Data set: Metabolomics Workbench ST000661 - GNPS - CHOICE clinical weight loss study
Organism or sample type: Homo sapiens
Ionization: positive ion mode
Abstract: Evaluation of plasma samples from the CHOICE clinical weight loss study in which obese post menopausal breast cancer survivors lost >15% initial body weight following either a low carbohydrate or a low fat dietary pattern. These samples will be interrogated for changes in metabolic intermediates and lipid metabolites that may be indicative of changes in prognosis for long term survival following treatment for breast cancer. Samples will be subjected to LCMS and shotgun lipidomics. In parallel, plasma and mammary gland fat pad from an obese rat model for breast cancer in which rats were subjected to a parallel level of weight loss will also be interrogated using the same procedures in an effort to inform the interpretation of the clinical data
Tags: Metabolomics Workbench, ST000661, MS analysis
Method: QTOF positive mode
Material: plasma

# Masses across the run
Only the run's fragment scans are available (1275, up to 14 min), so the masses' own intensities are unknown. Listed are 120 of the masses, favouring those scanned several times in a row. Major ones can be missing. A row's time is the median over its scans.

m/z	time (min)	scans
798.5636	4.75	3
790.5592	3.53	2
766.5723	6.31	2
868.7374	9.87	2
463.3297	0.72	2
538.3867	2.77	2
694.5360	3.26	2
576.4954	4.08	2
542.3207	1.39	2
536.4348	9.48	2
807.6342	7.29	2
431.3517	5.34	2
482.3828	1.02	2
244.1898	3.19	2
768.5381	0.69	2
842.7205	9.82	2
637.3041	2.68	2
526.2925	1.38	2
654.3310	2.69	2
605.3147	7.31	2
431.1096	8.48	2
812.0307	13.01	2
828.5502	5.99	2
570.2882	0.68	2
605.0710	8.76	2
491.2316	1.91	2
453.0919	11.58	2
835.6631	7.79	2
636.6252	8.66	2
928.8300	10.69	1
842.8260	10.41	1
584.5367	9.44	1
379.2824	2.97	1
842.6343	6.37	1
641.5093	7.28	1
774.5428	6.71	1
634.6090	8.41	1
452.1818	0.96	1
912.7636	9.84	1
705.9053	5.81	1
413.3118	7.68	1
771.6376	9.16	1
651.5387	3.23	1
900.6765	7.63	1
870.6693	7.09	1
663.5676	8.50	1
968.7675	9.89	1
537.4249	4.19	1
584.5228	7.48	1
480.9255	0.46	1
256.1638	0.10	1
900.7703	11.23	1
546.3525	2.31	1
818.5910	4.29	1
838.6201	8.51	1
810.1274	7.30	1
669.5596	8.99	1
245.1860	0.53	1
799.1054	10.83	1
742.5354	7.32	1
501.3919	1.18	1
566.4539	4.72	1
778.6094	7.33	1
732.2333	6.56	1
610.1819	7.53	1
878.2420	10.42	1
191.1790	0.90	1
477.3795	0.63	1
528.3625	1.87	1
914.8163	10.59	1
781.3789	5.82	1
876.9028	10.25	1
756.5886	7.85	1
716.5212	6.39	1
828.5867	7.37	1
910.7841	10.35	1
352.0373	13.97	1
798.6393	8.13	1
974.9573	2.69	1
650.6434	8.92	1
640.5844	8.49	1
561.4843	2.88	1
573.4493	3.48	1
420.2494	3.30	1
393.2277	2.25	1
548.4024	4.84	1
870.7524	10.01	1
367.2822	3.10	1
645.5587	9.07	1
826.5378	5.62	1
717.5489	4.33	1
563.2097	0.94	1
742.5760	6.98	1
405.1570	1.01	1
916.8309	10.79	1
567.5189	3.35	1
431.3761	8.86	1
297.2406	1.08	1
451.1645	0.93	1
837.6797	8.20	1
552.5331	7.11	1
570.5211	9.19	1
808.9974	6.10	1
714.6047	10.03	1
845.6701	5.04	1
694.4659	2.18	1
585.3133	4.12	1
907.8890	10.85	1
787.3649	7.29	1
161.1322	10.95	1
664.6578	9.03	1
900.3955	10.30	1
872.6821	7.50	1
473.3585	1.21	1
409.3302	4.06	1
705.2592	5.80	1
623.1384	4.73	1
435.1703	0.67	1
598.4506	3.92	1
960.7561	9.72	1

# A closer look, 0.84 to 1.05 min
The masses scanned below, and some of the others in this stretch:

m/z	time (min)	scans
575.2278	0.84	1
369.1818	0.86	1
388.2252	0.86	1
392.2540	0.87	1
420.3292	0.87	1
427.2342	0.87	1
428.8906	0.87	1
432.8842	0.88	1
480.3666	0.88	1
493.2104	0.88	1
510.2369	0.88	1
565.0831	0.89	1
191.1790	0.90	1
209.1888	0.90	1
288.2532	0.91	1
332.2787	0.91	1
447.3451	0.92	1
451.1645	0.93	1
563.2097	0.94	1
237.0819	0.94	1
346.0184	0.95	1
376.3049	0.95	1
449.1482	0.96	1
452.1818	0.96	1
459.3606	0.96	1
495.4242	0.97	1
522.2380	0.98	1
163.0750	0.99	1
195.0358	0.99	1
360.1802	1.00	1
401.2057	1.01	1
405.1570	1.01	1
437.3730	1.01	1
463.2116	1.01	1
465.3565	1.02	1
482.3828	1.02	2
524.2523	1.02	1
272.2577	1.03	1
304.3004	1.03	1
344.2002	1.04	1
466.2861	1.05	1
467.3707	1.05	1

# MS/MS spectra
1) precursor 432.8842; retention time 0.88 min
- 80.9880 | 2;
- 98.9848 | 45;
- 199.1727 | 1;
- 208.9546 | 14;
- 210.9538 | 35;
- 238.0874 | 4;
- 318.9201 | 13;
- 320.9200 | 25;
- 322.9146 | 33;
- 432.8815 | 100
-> Reads as inorganic or metal-containing ion. Confidence 0.80.

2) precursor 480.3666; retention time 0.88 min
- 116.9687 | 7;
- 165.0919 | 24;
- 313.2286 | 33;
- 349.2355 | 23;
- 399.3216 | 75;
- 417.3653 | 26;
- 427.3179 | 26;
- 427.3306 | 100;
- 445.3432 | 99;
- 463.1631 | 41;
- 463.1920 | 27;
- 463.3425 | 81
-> Best ion formula, uncertain: C28H50NO5+.

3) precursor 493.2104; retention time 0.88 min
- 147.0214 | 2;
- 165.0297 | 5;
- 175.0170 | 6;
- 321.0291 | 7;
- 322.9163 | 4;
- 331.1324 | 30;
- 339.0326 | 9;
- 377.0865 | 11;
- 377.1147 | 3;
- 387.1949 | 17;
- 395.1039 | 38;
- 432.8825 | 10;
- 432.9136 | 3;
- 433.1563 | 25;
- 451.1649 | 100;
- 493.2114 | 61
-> Best ion formula, uncertain: C22H39O8P2+. Another ion of the same compound would help confirm this. Confidence 0.72.
Peaks: m/z 321.0291 C11H15O7P2+ | m/z 395.1039 C15H25O8P2+ (loss of C7H14) | m/z 433.1563 C19H31O7P2+ (loss of C3H8O) | m/z 451.1649 C19H33O8P2+ (loss of C3H6) | m/z 493.2114 precursor

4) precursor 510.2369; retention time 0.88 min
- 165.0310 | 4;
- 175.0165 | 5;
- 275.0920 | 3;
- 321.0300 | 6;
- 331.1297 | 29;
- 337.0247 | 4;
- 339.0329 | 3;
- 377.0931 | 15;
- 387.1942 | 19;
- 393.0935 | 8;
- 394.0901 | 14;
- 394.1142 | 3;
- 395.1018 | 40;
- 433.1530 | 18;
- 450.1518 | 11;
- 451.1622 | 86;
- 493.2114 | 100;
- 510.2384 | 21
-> Best ion formula, uncertain: C22H42NO8P2+. A better scan would help confirm this.

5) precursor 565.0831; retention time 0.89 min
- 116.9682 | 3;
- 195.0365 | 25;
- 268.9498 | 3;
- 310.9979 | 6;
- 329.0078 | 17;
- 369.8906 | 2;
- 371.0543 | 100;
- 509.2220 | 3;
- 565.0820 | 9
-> Tentative formulas, best first: C25H27O9P2S+, score 0.81. The first would be C25H26O9P2S as [M+H]+.

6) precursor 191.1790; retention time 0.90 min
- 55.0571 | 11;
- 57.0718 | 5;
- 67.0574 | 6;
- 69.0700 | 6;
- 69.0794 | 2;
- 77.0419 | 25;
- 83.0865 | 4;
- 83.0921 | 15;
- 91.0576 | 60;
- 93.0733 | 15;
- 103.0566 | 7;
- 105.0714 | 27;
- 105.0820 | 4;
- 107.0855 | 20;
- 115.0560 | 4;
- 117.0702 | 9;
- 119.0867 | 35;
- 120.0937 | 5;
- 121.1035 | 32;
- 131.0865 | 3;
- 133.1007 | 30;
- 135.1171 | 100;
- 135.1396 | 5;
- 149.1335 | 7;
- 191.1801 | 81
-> Ion formula C14H23+; adduct and structure open. A better scan would help confirm this.

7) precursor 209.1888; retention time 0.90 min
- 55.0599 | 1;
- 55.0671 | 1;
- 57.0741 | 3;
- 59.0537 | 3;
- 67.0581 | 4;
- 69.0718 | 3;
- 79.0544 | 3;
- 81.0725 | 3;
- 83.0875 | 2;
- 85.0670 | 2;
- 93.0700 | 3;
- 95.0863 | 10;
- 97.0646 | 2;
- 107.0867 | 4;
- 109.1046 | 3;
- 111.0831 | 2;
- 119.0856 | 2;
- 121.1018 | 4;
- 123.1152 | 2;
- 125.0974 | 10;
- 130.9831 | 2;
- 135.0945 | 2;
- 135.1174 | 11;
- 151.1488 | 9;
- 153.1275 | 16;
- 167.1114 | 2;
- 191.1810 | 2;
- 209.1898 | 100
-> Ion formula C14H25O+; adduct and structure open. A better scan would help confirm this. Confidence 0.97.
Peaks: m/z 79.0544 C6H7+ | m/z 93.0700 C7H9+ | m/z 95.0863 C7H11+ | m/z 97.0646 C6H9O+ | m/z 121.1018 C9H13+ (loss of C5H12O) | m/z 135.1174 C10H15+ (loss of C4H10O) | m/z 151.1488 C11H19+ (loss of C3H6O) | m/z 153.1275 C10H17O+ (loss of C4H8) | m/z 209.1898 precursor

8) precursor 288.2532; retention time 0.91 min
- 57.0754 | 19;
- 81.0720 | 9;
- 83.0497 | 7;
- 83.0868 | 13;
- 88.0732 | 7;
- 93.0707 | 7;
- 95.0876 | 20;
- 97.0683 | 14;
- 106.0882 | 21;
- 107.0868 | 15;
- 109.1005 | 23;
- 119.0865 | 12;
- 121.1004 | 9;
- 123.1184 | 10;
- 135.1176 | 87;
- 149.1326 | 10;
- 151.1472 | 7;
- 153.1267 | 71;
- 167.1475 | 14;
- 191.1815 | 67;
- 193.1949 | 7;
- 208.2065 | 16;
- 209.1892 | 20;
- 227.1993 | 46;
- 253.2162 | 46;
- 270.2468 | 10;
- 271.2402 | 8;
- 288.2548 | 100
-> [M+H]+ of C16H33NO3; probably Lauryl diethanolamide, CCCCCCCCCCCC(=O)N(CCO)CCO or a near isomer. Confidence 0.83. Class: Fatty Acyls. A better scan would help confirm this.
Peaks: m/z 83.0497 C5H7O+ | m/z 93.0707 C7H9+ | m/z 109.1005 C8H13+ | m/z 119.0865 C9H11+ | m/z 121.1004 C9H13+ | m/z 135.1176 C10H15+ | m/z 149.1326 C11H17+ | m/z 153.1267 C10H17O+ | m/z 193.1949 C14H25+ | m/z 208.2065 C14H26N+ | m/z 209.1892 C14H25O+ | m/z 253.2162 C16H29O2+ (loss of H2O + NH3) | m/z 288.2548 precursor

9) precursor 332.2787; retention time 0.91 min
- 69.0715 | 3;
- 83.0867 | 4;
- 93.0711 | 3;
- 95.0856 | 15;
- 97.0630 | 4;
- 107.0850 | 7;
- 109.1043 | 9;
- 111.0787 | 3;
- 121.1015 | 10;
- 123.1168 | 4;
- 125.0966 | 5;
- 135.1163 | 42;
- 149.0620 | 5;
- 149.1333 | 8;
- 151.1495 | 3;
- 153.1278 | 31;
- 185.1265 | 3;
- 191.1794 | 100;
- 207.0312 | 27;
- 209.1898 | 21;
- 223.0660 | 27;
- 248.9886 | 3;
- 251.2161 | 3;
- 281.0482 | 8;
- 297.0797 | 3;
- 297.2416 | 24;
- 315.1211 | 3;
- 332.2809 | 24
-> Best ion formula, uncertain: C18H38NO4+. The call may need more than this one scan. Much of the strong signal is not assigned to this ion.

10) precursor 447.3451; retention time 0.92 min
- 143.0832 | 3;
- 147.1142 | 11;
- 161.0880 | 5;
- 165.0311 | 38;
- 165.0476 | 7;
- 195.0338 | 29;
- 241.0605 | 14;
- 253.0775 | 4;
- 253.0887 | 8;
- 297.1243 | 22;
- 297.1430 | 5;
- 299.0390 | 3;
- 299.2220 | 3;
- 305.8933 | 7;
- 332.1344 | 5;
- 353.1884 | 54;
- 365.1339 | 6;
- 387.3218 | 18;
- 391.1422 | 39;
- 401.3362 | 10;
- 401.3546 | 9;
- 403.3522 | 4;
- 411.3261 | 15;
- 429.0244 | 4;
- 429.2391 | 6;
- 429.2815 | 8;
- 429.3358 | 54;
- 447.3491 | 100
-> Precursor loses H2O to 429.3358, 2 H2O to 411.3261.

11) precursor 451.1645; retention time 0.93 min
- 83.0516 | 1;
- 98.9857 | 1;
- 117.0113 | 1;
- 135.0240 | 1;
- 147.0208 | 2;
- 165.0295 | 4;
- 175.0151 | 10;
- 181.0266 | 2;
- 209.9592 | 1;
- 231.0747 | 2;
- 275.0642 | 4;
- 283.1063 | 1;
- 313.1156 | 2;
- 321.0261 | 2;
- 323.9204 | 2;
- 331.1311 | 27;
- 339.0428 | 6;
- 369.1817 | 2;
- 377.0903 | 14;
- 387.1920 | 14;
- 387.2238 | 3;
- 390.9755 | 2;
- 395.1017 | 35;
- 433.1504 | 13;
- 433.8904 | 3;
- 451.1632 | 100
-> Precursor loses C4H8 to 395.1017. Tentative formulas, best first: C21H28N2O7P+, score 0.10.

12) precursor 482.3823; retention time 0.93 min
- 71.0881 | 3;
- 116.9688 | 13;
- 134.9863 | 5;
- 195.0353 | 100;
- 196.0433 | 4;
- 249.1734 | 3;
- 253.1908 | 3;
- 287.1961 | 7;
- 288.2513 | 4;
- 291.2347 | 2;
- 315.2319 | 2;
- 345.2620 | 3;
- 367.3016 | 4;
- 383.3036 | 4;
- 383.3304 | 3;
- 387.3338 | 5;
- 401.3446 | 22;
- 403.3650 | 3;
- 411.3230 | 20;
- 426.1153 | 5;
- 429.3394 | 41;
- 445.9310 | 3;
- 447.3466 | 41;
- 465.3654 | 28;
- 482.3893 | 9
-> Best ion formula, uncertain: C28H52NO5+. A better scan would help confirm this.

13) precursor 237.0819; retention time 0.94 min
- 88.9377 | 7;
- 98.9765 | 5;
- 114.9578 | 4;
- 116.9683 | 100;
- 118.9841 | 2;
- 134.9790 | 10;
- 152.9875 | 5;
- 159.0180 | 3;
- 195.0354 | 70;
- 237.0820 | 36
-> Reads as inorganic or metal-containing ion. Confidence 0.93.

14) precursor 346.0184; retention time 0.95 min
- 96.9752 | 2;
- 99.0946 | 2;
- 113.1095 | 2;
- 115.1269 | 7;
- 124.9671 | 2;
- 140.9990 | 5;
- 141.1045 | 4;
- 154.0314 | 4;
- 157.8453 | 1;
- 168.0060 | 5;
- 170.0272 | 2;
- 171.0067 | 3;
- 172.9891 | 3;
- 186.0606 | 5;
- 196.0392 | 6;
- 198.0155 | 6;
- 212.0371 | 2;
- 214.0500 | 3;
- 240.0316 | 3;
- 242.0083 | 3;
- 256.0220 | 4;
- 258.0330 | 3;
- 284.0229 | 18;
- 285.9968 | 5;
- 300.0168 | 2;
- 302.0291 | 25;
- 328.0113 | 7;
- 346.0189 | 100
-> Reads as metal adduct ion. Confidence 0.65.

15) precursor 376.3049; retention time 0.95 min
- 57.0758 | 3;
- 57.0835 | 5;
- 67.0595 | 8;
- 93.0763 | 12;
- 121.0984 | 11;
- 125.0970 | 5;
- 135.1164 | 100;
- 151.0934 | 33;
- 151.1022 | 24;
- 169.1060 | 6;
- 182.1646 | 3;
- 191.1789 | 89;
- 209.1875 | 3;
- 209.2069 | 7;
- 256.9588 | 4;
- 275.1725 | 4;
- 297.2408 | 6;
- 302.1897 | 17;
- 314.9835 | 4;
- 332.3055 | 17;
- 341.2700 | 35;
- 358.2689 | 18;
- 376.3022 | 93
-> Precursor loses H2O + NH3 to 341.2700. By mass alone: 135.1164 C10H15+, 125.0970 C8H13O+. Tentative formulas, best first: C20H42NO5+, score 0.30.

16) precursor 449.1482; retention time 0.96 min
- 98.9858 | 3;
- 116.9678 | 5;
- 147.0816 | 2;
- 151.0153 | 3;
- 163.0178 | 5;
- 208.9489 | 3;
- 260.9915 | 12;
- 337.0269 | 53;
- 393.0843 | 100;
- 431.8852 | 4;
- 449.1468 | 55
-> Best ion formula, uncertain: C19H31O8P2+. A better scan would help confirm this. Confidence 0.71.
Peaks: m/z 260.9915 C5H11O8P2+ | m/z 393.0843 C15H23O8P2+ (loss of C4H8) | m/z 449.1468 precursor
Structure candidates for C19H30O8P2 [M+H]+, most likely first: 32% CC(C)(C)c1ccc(OP2(=O)OCC3(COP(=O)(O)OC3)CO2)c(C(C)(C)C)c1 | 68% something else

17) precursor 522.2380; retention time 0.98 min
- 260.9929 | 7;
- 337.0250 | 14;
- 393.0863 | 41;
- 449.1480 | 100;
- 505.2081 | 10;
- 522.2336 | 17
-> No annotation.

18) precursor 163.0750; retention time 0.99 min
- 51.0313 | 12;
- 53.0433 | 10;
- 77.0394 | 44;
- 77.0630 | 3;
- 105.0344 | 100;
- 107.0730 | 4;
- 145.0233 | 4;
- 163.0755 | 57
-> Likely formula C10H10O2 ([M+H]+, ion C10H11O2+). A better scan would help confirm this. Confidence 0.81.
Peaks: m/z 77.0394 C6H5+ (loss of C4H6O2) | m/z 105.0344 C7H5O+ (loss of C3H6O) | m/z 163.0755 precursor

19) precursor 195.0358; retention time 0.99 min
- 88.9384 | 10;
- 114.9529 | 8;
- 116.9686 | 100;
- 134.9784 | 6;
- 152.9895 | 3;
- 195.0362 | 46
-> Reads as inorganic or metal-containing ion. Confidence 0.80.

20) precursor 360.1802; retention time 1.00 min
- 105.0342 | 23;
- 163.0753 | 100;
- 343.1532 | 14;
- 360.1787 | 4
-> Tentatively Di(propylene glycol) dibenzoate, CC(COCC(C)OC(=O)c1ccccc1)OC(=O)c1ccccc1 or a related isomer (C20H22O5, [M+NH4]+). Confidence 0.58.
Peaks: m/z 105.0342 C7H5O+ | m/z 163.0753 C10H11O2+ | m/z 343.1532 C20H23O5+ (loss of NH3) | m/z 360.1787 precursor
Structure candidates for C20H22O5 [M+NH4]+, most likely first: 40% Di(propylene glycol) dibenzoate, CC(COCC(C)OC(=O)c1ccccc1)OC(=O)c1ccccc1 | 8% 3-(3-benzoyloxypropoxy)propyl benzoate, O=C(OCCCOCCCOC(=O)c1ccccc1)c1ccccc1 | 4% 2-(2-benzoyloxypropoxy)propyl benzoate, CC(COC(=O)c1ccccc1)OCC(C)OC(=O)c1ccccc1 | 3% 2-(1-benzoyloxypropan-2-yloxy)propyl benzoate, CC(COC(=O)c1ccccc1)OC(C)COC(=O)c1ccccc1 | 45% something else

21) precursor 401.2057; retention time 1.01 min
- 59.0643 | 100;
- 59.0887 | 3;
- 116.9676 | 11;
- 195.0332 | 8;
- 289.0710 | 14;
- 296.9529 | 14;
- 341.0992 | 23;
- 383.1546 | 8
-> Best ion formula, uncertain: C22H29N2O5+. Another ion of the same compound would help confirm this.

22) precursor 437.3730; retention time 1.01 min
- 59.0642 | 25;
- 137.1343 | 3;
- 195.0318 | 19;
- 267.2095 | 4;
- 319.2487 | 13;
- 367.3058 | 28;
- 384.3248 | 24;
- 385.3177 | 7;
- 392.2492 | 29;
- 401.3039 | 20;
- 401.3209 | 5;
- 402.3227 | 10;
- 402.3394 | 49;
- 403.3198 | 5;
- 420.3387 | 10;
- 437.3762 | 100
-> Best ion formula, uncertain: C26H49N2O3+. A better scan would help confirm this.

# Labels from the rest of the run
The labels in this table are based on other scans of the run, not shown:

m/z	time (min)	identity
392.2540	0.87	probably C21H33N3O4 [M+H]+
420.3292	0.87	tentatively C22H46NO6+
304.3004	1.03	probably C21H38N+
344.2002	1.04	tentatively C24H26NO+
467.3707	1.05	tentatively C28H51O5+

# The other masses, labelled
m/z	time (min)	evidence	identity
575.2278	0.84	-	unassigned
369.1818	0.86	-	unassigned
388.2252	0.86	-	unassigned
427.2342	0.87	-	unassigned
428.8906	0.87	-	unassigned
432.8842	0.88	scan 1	probably an inorganic or metal-containing ion
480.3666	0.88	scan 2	tentatively C28H50NO5+
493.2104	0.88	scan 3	tentatively C22H39O8P2+
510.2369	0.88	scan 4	tentatively C22H42NO8P2+
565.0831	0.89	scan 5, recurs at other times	unassigned (perhaps background, or a peak's tail)
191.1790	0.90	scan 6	probably C14H23+
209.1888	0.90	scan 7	probably C14H25O+
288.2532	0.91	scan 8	likely Lauryl diethanolamide or an isomer, C16H33NO3 [M+H]+, usually a lab contaminant
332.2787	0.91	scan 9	tentatively C18H38NO4+ (the spectrum may be mixed)
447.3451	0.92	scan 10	unassigned
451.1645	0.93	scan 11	unassigned
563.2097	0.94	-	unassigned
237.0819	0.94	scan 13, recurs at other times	probably an inorganic or metal-containing ion (perhaps background, or a peak's tail)
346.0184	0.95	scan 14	probably a metal adduct ion
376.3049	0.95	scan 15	unassigned
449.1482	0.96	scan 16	tentatively C19H31O8P2+
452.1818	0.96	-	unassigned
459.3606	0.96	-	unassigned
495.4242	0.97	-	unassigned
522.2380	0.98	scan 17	unassigned
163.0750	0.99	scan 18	probably C10H10O2 [M+H]+
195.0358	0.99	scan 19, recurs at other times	probably an inorganic or metal-containing ion (perhaps background, or a peak's tail)
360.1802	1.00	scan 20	tentatively Di(propylene glycol) dibenzoate or an isomer, C20H22O5 [M+NH4]+, usually a lab contaminant
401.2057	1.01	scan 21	tentatively C22H29N2O5+
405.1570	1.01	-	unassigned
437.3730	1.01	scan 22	tentatively C26H49N2O3+
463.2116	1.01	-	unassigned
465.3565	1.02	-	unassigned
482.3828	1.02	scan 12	tentatively C28H52NO5+
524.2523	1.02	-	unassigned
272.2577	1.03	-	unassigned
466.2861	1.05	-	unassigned